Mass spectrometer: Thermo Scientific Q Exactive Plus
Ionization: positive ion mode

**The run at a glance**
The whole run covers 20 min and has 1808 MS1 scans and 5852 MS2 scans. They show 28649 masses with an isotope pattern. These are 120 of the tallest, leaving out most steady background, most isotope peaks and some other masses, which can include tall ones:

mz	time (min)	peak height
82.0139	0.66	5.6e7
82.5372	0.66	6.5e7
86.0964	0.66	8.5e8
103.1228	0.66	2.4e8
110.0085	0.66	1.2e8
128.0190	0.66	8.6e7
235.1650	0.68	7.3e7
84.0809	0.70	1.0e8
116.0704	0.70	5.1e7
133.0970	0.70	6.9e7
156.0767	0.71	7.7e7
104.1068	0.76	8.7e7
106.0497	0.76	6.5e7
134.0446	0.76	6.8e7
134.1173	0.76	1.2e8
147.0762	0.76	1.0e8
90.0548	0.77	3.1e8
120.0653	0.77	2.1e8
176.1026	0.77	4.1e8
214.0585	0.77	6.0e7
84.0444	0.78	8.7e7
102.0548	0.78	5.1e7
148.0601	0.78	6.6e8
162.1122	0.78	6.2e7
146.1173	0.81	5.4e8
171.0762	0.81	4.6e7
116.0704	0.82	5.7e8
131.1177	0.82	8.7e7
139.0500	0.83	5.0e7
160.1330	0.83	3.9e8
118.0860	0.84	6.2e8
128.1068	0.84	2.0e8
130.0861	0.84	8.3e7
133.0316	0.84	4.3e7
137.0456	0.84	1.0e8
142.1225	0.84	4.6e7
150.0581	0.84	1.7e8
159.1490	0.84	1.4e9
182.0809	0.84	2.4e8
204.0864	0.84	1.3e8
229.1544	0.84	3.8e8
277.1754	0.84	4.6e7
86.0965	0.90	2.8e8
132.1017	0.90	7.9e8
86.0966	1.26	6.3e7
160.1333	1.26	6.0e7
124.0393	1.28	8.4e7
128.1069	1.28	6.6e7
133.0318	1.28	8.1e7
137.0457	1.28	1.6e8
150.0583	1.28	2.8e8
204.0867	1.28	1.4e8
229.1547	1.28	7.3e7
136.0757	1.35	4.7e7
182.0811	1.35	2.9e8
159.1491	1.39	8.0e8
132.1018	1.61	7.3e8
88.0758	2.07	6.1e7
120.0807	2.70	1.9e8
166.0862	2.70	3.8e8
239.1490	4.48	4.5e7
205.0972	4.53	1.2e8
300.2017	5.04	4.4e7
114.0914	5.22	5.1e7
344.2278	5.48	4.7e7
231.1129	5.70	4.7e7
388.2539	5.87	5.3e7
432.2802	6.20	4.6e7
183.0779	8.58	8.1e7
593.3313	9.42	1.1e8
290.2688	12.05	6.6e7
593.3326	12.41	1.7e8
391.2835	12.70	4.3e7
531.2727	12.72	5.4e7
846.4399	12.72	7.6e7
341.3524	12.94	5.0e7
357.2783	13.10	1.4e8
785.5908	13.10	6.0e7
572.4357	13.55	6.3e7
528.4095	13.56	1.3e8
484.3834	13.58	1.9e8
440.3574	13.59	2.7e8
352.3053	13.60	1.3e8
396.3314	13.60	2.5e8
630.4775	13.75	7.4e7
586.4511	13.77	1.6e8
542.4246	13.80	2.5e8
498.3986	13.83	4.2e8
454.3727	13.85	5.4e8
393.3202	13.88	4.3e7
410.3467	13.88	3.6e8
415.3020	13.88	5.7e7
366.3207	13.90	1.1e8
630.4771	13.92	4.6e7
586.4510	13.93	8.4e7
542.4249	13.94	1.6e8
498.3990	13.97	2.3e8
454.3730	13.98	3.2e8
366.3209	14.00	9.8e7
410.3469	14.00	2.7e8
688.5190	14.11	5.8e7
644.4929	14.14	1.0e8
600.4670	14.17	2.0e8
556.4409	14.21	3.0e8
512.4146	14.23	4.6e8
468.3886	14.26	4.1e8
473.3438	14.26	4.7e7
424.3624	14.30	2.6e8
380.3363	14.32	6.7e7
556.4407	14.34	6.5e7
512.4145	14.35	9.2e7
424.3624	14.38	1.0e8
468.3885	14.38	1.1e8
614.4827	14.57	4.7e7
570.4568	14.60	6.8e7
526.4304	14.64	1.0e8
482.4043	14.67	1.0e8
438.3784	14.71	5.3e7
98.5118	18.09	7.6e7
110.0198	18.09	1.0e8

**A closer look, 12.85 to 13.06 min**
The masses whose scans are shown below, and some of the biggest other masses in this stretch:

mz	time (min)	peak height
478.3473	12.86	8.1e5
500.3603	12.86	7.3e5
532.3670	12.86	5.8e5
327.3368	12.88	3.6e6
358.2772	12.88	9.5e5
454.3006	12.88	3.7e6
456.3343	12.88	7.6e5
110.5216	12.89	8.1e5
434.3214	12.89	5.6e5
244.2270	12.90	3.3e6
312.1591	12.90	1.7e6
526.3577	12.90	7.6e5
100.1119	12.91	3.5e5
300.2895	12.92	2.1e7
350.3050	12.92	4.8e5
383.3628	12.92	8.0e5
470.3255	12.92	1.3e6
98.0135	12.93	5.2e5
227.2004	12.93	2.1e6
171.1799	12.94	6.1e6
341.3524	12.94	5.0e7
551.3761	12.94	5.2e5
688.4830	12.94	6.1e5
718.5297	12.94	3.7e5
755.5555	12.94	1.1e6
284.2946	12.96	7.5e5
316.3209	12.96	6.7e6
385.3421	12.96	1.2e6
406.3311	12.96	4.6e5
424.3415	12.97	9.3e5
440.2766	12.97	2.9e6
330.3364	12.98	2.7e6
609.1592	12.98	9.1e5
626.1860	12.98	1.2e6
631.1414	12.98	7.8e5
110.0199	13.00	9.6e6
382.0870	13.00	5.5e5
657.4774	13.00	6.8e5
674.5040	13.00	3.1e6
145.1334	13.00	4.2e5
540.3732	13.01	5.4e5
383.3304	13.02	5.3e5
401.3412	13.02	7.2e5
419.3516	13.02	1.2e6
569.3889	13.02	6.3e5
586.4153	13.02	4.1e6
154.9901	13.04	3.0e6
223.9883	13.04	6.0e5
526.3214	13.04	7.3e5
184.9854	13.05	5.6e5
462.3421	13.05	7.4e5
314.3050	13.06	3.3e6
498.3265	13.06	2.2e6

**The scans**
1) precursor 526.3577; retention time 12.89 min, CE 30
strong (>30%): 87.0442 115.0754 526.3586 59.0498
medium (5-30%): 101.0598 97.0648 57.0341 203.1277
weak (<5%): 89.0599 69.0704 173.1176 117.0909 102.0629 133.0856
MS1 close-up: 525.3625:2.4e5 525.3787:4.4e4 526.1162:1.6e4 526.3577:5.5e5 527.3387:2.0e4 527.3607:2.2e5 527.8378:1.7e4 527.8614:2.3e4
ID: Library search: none. Tentative formulas, best first: C25H52NO10+, score 0.65. If C25H52NO10+: peaks explained: 203.1277 C10H19O4+, 173.1176 C9H17O3+, 117.0909 C6H13O2+, 115.0754 C6H11O2+, 101.0598 C5H9O2+, 97.0648 C6H9O+, 89.0599 C4H9O2+, 87.0442 C4H7O2+, 69.0704 C5H9+, 59.0498 C3H7O+, 57.0341 C3H5O+.

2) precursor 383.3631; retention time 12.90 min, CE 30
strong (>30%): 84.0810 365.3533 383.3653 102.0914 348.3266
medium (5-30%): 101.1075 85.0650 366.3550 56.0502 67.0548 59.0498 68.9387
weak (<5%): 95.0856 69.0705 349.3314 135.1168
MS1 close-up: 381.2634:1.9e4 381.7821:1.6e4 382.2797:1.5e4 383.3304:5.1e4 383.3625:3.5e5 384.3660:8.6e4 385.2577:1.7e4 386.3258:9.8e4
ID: Ion C23H47N2O2+, likely [M+H]+ of C23H46N2O2; structure open. (p = 0.91).
Peak formulas, by exact mass: 56.0502: C3H6N+; 59.0498: C3H7O+; 67.0548: C5H7+; 69.0705: C5H9+; 84.0810: C5H10N+; 85.0650: C5H9O+; 95.0856: C7H11+; 101.1075: C5H13N2+; 102.0914: C5H12NO+; 348.3266: C23H42NO+ (H2O + NH3 lost); 365.3533: C23H45N2O+ (H2O lost); 383.3653: C23H47N2O2+ (precursor)

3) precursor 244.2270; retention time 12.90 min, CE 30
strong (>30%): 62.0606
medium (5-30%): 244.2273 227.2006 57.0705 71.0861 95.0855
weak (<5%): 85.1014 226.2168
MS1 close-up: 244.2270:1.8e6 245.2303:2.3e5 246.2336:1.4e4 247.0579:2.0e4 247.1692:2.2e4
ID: [M+H]+ of N-lauroylethanolamine (C14H29NO2); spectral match. CCCCCCCCCCCC(=O)NCCO Chain, branch and double-bond positions are not determined. (Organonitrogen compounds).
Peak formulas, by exact mass: 57.0705: C4H9+ (C10H21NO2 lost); 62.0606: C2H8NO+ (C12H22O lost); 71.0861: C5H11+ (C9H19NO2 lost); 95.0855: C7H11+; 226.2168: C14H28NO+ (H2O lost); 227.2006: C14H27O2+ (NH3 lost); 244.2273: C14H30NO2+ (precursor)

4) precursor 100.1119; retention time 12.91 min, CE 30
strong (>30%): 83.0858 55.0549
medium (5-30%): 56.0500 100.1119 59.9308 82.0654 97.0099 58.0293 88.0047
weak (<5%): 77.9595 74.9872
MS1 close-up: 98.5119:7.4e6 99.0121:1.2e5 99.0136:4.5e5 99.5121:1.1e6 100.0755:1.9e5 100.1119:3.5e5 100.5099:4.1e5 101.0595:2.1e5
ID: Tentatively Cyclohexylamine, NC1CCCCC1 (C6H13N, [M+H]+). (p = 0.50) Likely class: Organonitrogen compounds. The spectrum may be mixed.
Candidates for C6H13N [M+H]+, with the chance of each: Cyclohexylamine, NC1CCCCC1 (0.50); none of these (0.50)
Peak formulas, by exact mass: 55.0549: C4H7+ (C2H7N lost); 56.0500: C3H6N+ (C3H8 lost); 83.0858: C6H11+ (NH3 lost); 100.1119: C6H14N+ (precursor)

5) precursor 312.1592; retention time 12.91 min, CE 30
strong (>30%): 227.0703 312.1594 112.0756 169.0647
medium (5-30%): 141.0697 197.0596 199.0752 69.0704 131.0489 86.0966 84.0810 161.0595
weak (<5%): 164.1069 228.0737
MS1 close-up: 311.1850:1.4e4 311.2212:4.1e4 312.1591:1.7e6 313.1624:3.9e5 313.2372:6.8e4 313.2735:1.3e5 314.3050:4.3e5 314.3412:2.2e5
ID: [M+H]+ of C19H21NO3, probably Piperettine, O=C(C=CC=CC=Cc1ccc2c(c1)OCO2)N1CCCCC1. (p = 0.72). Likely class: Benzodioxoles.
Candidates for C19H21NO3 [M+H]+, with the chance of each: Piperettine, O=C(C=CC=CC=Cc1ccc2c(c1)OCO2)N1CCCCC1 (0.72); none of these (0.28)
Peak formulas, by exact mass: 69.0704: C5H9+; 84.0810: C5H10N+ tetrahydropyridinium (piperidine type); 86.0966: C5H12N+; 112.0756: C6H10NO+; 131.0489: C9H7O+ (C10H15NO2 lost); 141.0697: C11H9+ (C8H13NO3 lost); 161.0595: C10H9O2+ (C9H13NO lost); 164.1069: C10H14NO+ (C9H8O2 lost); 169.0647: C12H9O+ (C7H13NO2 lost); 197.0596: C13H9O2+ (C6H13NO lost); 199.0752: C13H11O2+ (C6H11NO lost); 227.0703: C14H11O3+ (C5H11N lost); 312.1594: C19H22NO3+ (precursor)

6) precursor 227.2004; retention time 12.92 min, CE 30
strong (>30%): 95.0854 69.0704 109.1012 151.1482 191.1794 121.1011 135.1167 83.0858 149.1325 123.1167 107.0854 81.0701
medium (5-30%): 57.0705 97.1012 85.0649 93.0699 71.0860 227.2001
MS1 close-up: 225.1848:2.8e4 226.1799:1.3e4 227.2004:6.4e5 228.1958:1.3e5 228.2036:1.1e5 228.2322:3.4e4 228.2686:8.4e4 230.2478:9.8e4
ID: Ion C14H27O2+, likely [M+H]+ of C14H26O2; structure open. (p = 0.95).
Peak formulas, by exact mass: 57.0705: C4H9+ (C10H18O2 lost); 69.0704: C5H9+ (C9H18O2 lost); 71.0860: C5H11+ (C9H16O2 lost); 81.0701: C6H9+ (C8H18O2 lost); 83.0858: C6H11+ (C8H16O2 lost); 85.0649: C5H9O+ (C9H18O lost); 93.0699: C7H9+; 95.0854: C7H11+ (C7H16O2 lost); 97.1012: C7H13+ (C7H14O2 lost); 107.0854: C8H11+; 109.1012: C8H13+ (C6H14O2 lost); 121.1011: C9H13+; 123.1167: C9H15+ (C5H12O2 lost); 149.1325: C11H17+; 151.1482: C11H19+ (C3H8O2 lost); 191.1794: C14H23+ (2 H2O lost); 227.2001: C14H27O2+ (precursor)

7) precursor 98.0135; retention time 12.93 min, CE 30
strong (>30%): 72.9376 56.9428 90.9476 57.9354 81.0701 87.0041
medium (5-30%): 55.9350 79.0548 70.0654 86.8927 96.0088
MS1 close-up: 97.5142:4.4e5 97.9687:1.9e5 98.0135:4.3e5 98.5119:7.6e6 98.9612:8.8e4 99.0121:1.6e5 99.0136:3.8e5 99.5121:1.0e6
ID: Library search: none. No confident formula. The spectrum may be mixed.

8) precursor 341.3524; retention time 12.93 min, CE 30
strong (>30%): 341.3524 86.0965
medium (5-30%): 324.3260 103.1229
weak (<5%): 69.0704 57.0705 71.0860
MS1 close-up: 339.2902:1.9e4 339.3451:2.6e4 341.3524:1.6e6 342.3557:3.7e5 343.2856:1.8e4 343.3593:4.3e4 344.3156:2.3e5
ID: The ion is C21H45N2O+. (p = 1.00). Likely class: Fatty Acyls.
Peak formulas, by exact mass: 57.0705: C4H9+; 69.0704: C5H9+; 86.0965: C5H12N+; 103.1229: C5H15N2+; 324.3260: C21H42NO+ (NH3 lost); 341.3524: C21H45N2O+ (precursor)

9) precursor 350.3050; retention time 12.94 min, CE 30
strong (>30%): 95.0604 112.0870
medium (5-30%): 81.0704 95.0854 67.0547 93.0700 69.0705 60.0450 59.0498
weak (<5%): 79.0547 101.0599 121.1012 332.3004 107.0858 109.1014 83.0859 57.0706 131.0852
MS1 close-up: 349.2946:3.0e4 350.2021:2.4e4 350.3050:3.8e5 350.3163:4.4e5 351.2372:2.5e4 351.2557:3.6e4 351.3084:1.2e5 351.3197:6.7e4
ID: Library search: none. No confident formula. Low-mass fragments fit 112.0870 C5H10N3+, 95.0854 C7H11+, 95.0604 C5H7N2+, 93.0700 C7H9+, 81.0704 C6H9+, 69.0705 C5H9+, 67.0547 C5H7+, 60.0450 C2H6NO+, 59.0498 C3H7O+. The spectrum may be mixed.

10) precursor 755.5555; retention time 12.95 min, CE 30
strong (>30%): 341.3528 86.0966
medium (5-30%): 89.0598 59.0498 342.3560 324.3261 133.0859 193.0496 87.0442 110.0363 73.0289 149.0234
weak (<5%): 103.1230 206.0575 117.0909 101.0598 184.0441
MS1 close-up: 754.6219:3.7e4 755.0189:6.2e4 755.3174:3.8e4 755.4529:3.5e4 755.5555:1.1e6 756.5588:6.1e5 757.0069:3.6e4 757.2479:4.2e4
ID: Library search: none. Tentative formulas, best first: C45H75N2O7+, score 0.11. Low-mass fragments fit 133.0859 C6H13O3+, 89.0598 C4H9O2+, 87.0442 C4H7O2+, 86.0966 C5H12N+, 73.0289 C3H5O2+, 59.0498 C3H7O+. Often a marker: 89.0598 (polyethylene glycol unit), 86.0966 (leucine or isoleucine immonium); isomers are possible.

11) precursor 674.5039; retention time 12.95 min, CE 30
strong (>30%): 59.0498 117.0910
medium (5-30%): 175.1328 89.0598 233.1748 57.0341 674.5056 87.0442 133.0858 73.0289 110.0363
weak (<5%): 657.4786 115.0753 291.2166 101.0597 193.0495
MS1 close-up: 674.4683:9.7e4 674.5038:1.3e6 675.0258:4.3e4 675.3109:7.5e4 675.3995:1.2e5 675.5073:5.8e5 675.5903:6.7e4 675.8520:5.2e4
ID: Best structure, with high confidence: PPG (11), CC(O)COC(C)COC(C)COC(C)COC(C)COC(C)COC(C)COC(C)COC(C)COC(C)COC(C)CO (C33H68O12, [M+NH4]+). (p = 0.91). Likely class: Organooxygen compounds.
Candidates for C33H68O12 [M+NH4]+, with the chance of each: PPG (11), CC(O)COC(C)COC(C)COC(C)COC(C)COC(C)COC(C)COC(C)COC(C)COC(C)COC(C)CO (0.91); none of these (0.09)
Peak formulas, by exact mass: 57.0341: C3H5O+; 59.0498: C3H7O+; 73.0289: C3H5O2+; 87.0442: C4H7O2+; 89.0598: C4H9O2+; 115.0753: C6H11O2+; 117.0910: C6H13O2+; 133.0858: C6H13O3+; 175.1328: C9H19O3+; 233.1748: C12H25O4+; 291.2166: C15H31O5+; 657.4786: C33H69O12+ (NH3 lost); 674.5056: C33H72NO12+ (precursor)

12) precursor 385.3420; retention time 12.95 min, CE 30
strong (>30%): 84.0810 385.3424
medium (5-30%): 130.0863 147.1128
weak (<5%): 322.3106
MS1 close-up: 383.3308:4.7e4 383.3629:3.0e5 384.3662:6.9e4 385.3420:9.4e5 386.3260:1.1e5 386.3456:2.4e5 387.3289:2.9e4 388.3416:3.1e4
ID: Ion C22H45N2O3+, likely [M+H]+ of C22H44N2O3; structure open. (p = 0.99). Likely class: Carboxylic acids and derivatives.
Candidates for C22H44N2O3 [M+H]+, with the chance of each: 2-amino-6-(hexadecanoylamino)hexanoic acid, CCCCCCCCCCCCCCCC(=O)NCCCCC(N)C(=O)O (0.18); Lys-C16:0, CCCCCCCCCCCCCCCC(=O)NC(CCCCN)C(=O)O (0.12); none of these (0.70)
Peak formulas, by exact mass: 84.0810: C5H10N+; 130.0863: C6H12NO2+; 147.1128: C6H15N2O2+; 322.3106: C21H40NO+ (CH5NO2 lost); 385.3424: C22H45N2O3+ (precursor)

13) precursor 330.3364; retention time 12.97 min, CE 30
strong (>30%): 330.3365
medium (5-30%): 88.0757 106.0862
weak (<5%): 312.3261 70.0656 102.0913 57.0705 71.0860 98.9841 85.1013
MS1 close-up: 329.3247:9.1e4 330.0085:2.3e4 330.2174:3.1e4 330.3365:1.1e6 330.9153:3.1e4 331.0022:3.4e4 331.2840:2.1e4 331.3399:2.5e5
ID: The ion is C20H44NO2+. (p = 1.00).
Peak formulas, by exact mass: 57.0705: C4H9+; 71.0860: C5H11+; 85.1013: C6H13+; 312.3261: C20H42NO+ (H2O lost); 330.3365: C20H44NO2+ (precursor)

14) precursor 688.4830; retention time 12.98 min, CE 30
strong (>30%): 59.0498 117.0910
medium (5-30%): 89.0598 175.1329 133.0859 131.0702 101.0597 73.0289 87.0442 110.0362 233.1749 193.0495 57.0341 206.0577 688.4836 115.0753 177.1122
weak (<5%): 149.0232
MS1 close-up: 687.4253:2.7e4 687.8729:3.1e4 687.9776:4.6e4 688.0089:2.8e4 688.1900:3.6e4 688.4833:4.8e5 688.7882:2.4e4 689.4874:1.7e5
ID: Ion formula probably C33H70NO13+. (p = 0.63).
Candidates for C33H66O13 [M+NH4]+, with the chance of each: CC(O)COC(C)COC(C)COC(C)COC(C)COC(C)COC(C)COC(C)COC(C)COC(C)COCCC(=O)O (0.40); none of these (0.60)
Peak formulas, by exact mass: 57.0341: C3H5O+; 59.0498: C3H7O+; 73.0289: C3H5O2+; 87.0442: C4H7O2+; 89.0598: C4H9O2+; 101.0597: C5H9O2+; 110.0362: C6H6O2+•; 115.0753: C6H11O2+; 117.0910: C6H13O2+; 131.0702: C6H11O3+; 133.0859: C6H13O3+; 149.0232: C8H5O3+; 175.1329: C9H19O3+; 177.1122: C8H17O4+; 193.0495: C10H9O4+; 233.1749: C12H25O4+; 688.4836: C33H70NO13+ (precursor)

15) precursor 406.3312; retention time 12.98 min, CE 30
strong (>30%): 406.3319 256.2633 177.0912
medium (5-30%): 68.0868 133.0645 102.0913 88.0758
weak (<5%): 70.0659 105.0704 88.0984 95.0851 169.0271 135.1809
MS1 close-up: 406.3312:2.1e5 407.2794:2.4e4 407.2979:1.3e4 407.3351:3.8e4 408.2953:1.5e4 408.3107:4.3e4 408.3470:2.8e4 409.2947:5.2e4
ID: The ion is C25H44NO3+. This ion alone may not settle the call. (p = 0.98).
Peak formulas, by exact mass: 70.0659: C4H8N+; 88.0758: C4H10NO+; 95.0851: C7H11+; 102.0913: C5H12NO+; 105.0704: C8H9+; 133.0645: C9H9O+; 177.0912: C11H13O2+; 256.2633: C16H34NO+ (C9H10O2 lost); 406.3319: C25H44NO3+ (precursor)

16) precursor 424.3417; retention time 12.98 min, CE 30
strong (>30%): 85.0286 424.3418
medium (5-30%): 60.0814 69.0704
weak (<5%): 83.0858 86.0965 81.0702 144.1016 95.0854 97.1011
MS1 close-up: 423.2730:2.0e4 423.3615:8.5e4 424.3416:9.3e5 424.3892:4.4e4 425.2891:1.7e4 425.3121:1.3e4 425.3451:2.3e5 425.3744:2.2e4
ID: The ion is C25H46NO4+. (p = 1.00). Likely class: Fatty Acyls.
Peak formulas, by exact mass: 60.0814: C3H10N+; 69.0704: C5H9+; 81.0702: C6H9+; 83.0858: C6H11+; 85.0286: C4H5O2+; 86.0965: C5H12N+; 424.3418: C25H46NO4+ (precursor)

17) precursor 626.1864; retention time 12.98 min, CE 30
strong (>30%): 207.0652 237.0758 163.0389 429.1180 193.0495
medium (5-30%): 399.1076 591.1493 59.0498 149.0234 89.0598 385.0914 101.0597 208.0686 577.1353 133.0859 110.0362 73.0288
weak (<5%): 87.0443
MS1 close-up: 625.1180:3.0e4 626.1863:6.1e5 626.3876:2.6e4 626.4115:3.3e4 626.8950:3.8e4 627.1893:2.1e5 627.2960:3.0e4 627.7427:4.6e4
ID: Ion C31H32NO13+, likely [M+NH4]+ of C31H28O13; structure open. (p = 0.93).
Candidates for C31H28O13 [M+NH4]+, with the chance of each: COC(=O)c1ccc(C(=O)OCCOC(=O)c2ccc(C(=O)OCCOC(=O)c3ccc(C(=O)OCCO)cc3)cc2)cc1 (in silico) (0.15); none of these (0.85)
Peak formulas, by exact mass: 59.0498: C3H7O+; 73.0288: C3H5O2+; 87.0443: C4H7O2+; 89.0598: C4H9O2+; 101.0597: C5H9O2+; 133.0859: C6H13O3+; 149.0234: C8H5O3+; 163.0389: C9H7O3+; 193.0495: C10H9O4+; 207.0652: C11H11O4+; 237.0758: C12H13O5+; 385.0914: C20H17O8+; 399.1076: C21H19O8+; 429.1180: C22H21O9+ (C9H11NO4 lost); 577.1353: C30H25O12+; 591.1493: C31H27O12+ (H2O + NH3 lost)

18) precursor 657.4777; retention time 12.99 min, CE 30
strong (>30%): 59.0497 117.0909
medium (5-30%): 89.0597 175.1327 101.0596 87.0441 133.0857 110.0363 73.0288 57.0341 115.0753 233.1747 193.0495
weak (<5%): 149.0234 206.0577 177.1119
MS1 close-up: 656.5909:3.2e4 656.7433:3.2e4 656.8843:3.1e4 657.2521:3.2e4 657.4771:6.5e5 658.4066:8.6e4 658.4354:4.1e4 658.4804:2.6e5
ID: Appears at about the same time as scan 11, and the two masses fit one molecule, C33H68O12, as [M+NH4]+ there and [M+H]+ here. [M+H]+ of C33H68O12, probably PPG (11), CC(O)COC(C)COC(C)COC(C)COC(C)COC(C)COC(C)COC(C)COC(C)COC(C)COC(C)CO. (p = 0.87). Likely class: Organooxygen compounds.
Candidates for C33H68O12 [M+H]+, with the chance of each: PPG (11), CC(O)COC(C)COC(C)COC(C)COC(C)COC(C)COC(C)COC(C)COC(C)COC(C)COC(C)CO (0.87); none of these (0.13)
Peak formulas, by exact mass: 57.0341: C3H5O+; 59.0497: C3H7O+; 73.0288: C3H5O2+; 87.0441: C4H7O2+; 89.0597: C4H9O2+; 101.0596: C5H9O2+; 115.0753: C6H11O2+; 117.0909: C6H13O2+; 133.0857: C6H13O3+; 149.0234: C8H5O3+; 175.1327: C9H19O3+; 193.0495: C10H9O4+; 233.1747: C12H25O4+

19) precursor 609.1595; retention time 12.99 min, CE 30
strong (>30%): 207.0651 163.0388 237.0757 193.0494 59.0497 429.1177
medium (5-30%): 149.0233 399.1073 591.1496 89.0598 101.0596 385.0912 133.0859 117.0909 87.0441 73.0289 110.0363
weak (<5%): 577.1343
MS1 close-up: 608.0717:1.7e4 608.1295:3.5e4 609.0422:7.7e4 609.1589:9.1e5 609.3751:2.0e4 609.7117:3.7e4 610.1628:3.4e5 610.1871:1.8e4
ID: Appears at about the same time as scan 17, and together they fit one molecule, C31H28O13, as [M+NH4]+ there and [M+H]+ here. So this ion is probably C31H29O13+.
Peak formulas, by exact mass: 59.0497: C3H7O+; 73.0289: C3H5O2+; 87.0441: C4H7O2+; 89.0598: C4H9O2+; 101.0596: C5H9O2+; 117.0909: C6H13O2+; 133.0859: C6H13O3+; 149.0233: C8H5O3+; 163.0388: C9H7O3+; 193.0494: C10H9O4+; 207.0651: C11H11O4+; 237.0757: C12H13O5+; 385.0912: C20H17O8+; 399.1073: C21H19O8+; 429.1177: C22H21O9+ (C9H8O4 lost); 577.1343: C30H25O12+ (CH4O lost); 591.1496: C31H27O12+ (H2O lost)

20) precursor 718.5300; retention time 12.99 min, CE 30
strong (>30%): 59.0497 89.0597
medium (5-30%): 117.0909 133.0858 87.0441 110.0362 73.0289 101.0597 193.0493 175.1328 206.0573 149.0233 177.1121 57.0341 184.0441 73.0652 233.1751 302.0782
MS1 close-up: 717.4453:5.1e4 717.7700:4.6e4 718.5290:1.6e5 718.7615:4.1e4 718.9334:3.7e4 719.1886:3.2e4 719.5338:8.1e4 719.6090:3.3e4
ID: Ion formula probably C35H76NO13+. (p = 0.50) The spectrum may be mixed.
Peak formulas, by exact mass: 57.0341: C3H5O+; 59.0497: C3H7O+; 73.0289: C3H5O2+; 73.0652: C4H9O+; 87.0441: C4H7O2+; 89.0597: C4H9O2+; 101.0597: C5H9O2+; 110.0362: C6H6O2+•; 117.0909: C6H13O2+; 133.0858: C6H13O3+; 149.0233: C8H5O3+; 175.1328: C9H19O3+; 177.1121: C8H17O4+; 193.0493: C10H9O4+; 206.0573: C11H10O4+•; 233.1751: C12H25O4+

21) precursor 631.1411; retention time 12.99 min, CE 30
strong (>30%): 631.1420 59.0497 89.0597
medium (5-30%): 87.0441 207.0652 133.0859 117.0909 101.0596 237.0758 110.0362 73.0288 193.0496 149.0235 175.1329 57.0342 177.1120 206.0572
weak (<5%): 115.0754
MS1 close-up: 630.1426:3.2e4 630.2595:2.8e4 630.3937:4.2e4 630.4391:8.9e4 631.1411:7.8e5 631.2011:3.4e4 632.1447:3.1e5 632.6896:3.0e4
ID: Comes out with scan 17, and the two masses fit one molecule, C31H28O13, as [M+NH4]+ there and [M+Na]+ here. So this ion is probably C31H28NaO13+.
Peak formulas, by exact mass: 57.0342: C3H5O+; 59.0497: C3H7O+; 73.0288: C3H5O2+; 87.0441: C4H7O2+; 89.0597: C4H9O2+; 101.0596: C5H9O2+; 110.0362: C6H6O2+•; 115.0754: C6H11O2+; 117.0909: C6H13O2+; 133.0859: C6H13O3+; 149.0235: C8H5O3+; 177.1120: C8H17O4+; 193.0496: C10H9O4+; 207.0652: C11H11O4+; 237.0758: C12H13O5+; 631.1420: C31H28NaO13+ (precursor)

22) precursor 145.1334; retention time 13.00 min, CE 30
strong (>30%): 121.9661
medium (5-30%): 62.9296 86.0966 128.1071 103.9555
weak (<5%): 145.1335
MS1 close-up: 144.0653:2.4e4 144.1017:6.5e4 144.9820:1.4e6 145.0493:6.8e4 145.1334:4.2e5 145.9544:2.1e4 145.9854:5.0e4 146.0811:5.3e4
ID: Ion formula probably C7H17N2O+. The call may need more than this one scan. Much of the strong signal is not assigned to this ion. The spectrum may be mixed.

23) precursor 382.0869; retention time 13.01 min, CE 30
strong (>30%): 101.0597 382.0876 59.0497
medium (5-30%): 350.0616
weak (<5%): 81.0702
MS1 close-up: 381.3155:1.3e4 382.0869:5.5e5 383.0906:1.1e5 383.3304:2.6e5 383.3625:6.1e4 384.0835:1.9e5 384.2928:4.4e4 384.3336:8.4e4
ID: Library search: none. Tentative formulas, best first: C18H21ClNO4S+, score 0.45. Low-mass fragments fit 101.0597 C5H9O2+, 59.0497 C3H7O+.

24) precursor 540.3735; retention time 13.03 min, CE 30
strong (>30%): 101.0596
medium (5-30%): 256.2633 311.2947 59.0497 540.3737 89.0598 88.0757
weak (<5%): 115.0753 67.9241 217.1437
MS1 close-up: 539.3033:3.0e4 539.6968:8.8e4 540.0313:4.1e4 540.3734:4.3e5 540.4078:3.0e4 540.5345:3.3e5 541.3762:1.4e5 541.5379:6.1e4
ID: Ion C26H54NO10+, likely [M+NH4]+ of C26H50O10; structure open. The call may need more than this one scan. (p = 0.70) The spectrum may be mixed.
Candidates for C26H50O10 [M+NH4]+, with the chance of each: bis[2-[2-(2-butoxyethoxy)ethoxy]ethyl] hexanedioate, CCCCOCCOCCOCCOC(=O)CCCCC(=O)OCCOCCOCCOCCCC (0.34); none of these (0.66)
Peak formulas, by exact mass: 59.0497: C3H7O+; 89.0598: C4H9O2+; 101.0596: C5H9O2+; 115.0753: C6H11O2+; 256.2633: C16H34NO+; 311.2947: C20H39O2+; 540.3737: C26H54NO10+ (precursor)

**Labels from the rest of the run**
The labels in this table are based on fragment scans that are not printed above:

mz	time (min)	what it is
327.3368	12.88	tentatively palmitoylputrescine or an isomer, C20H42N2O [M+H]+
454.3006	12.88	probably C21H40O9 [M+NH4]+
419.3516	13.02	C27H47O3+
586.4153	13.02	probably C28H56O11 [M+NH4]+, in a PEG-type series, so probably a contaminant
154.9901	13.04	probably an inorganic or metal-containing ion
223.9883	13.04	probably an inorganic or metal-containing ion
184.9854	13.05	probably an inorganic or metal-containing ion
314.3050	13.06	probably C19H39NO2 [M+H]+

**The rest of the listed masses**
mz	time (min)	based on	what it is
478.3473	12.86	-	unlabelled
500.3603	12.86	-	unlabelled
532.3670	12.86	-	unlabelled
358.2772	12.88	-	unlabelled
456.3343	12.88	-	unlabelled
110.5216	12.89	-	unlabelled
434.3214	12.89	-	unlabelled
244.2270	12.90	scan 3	putatively N-lauroylethanolamine or an isomer, C14H29NO2 [M+H]+
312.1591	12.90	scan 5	likely Piperettine, C19H21NO3 [M+H]+
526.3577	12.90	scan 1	unlabelled
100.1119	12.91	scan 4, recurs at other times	tentatively Cyclohexylamine, C6H13N [M+H]+ (the spectrum may be mixed), usually a lab contaminant (perhaps background, or a peak's tail)
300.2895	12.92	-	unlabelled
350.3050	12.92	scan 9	unlabelled
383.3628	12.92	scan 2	probably C23H46N2O2 [M+H]+
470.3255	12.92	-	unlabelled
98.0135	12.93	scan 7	unlabelled
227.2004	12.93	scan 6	probably C14H26O2 [M+H]+
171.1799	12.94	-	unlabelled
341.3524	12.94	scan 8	C21H45N2O+
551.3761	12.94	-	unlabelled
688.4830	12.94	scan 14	tentatively C33H70NO13+
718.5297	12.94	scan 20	tentatively C35H76NO13+ (the spectrum may be mixed)
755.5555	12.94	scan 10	unlabelled
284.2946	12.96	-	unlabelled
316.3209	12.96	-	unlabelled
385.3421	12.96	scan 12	probably C22H44N2O3 [M+H]+
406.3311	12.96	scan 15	probably C25H44NO3+
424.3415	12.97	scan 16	C25H46NO4+
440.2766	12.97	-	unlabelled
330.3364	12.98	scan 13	C20H44NO2+
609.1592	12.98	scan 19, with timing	probably [M+H]+ of the molecule that gives 626.1860 (C31H28O13)
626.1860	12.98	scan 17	probably C31H28O13 [M+NH4]+
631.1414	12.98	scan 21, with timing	probably [M+Na]+ of the molecule that gives 626.1860 (C31H28O13)
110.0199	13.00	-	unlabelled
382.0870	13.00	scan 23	unlabelled
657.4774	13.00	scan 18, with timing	probably [M+H]+ of the molecule that gives 674.5040 (PPG (11)), usually a lab contaminant
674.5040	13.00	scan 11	PPG (11), C33H68O12 [M+NH4]+, usually a lab contaminant
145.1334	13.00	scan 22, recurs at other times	tentatively C7H17N2O+ (the spectrum may be mixed) (perhaps background, or a peak's tail)
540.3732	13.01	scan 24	probably C26H50O10 [M+NH4]+ (the spectrum may be mixed)
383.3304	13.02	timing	probably [M+H-2H2O]+ of the molecule that gives 419.3516 (C27H46O3)
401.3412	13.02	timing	probably [M+H-H2O]+ of the molecule that gives 419.3516 (C27H46O3)
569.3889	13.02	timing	probably [M+H]+ of the molecule that gives 586.4153 (C28H56O11), in a PEG-type series, so probably a contaminant
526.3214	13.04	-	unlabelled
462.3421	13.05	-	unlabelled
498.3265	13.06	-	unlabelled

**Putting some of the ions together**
- At 12.98 min, 3 masses probably come from one molecule, C31H28O13: 626.1860 [M+NH4]+, 609.1592 [M+H]+ and 631.1414 [M+Na]+.
- At 13.00 min, 2 masses probably come from one molecule, PPG (11) (C33H68O12), usually a lab contaminant: 674.5040 [M+NH4]+ and 657.4774 [M+H]+.
- At 13.02 min, 2 masses probably come from one molecule, C28H56O11, in a PEG-type series, so probably a contaminant: 586.4153 [M+NH4]+ and 569.3889 [M+H]+.
- At 13.02 min, 3 masses probably come from one molecule, C27H46O3: 419.3516 [M+H]+, 401.3412 [M+H-H2O]+ and 383.3304 [M+H-2H2O]+.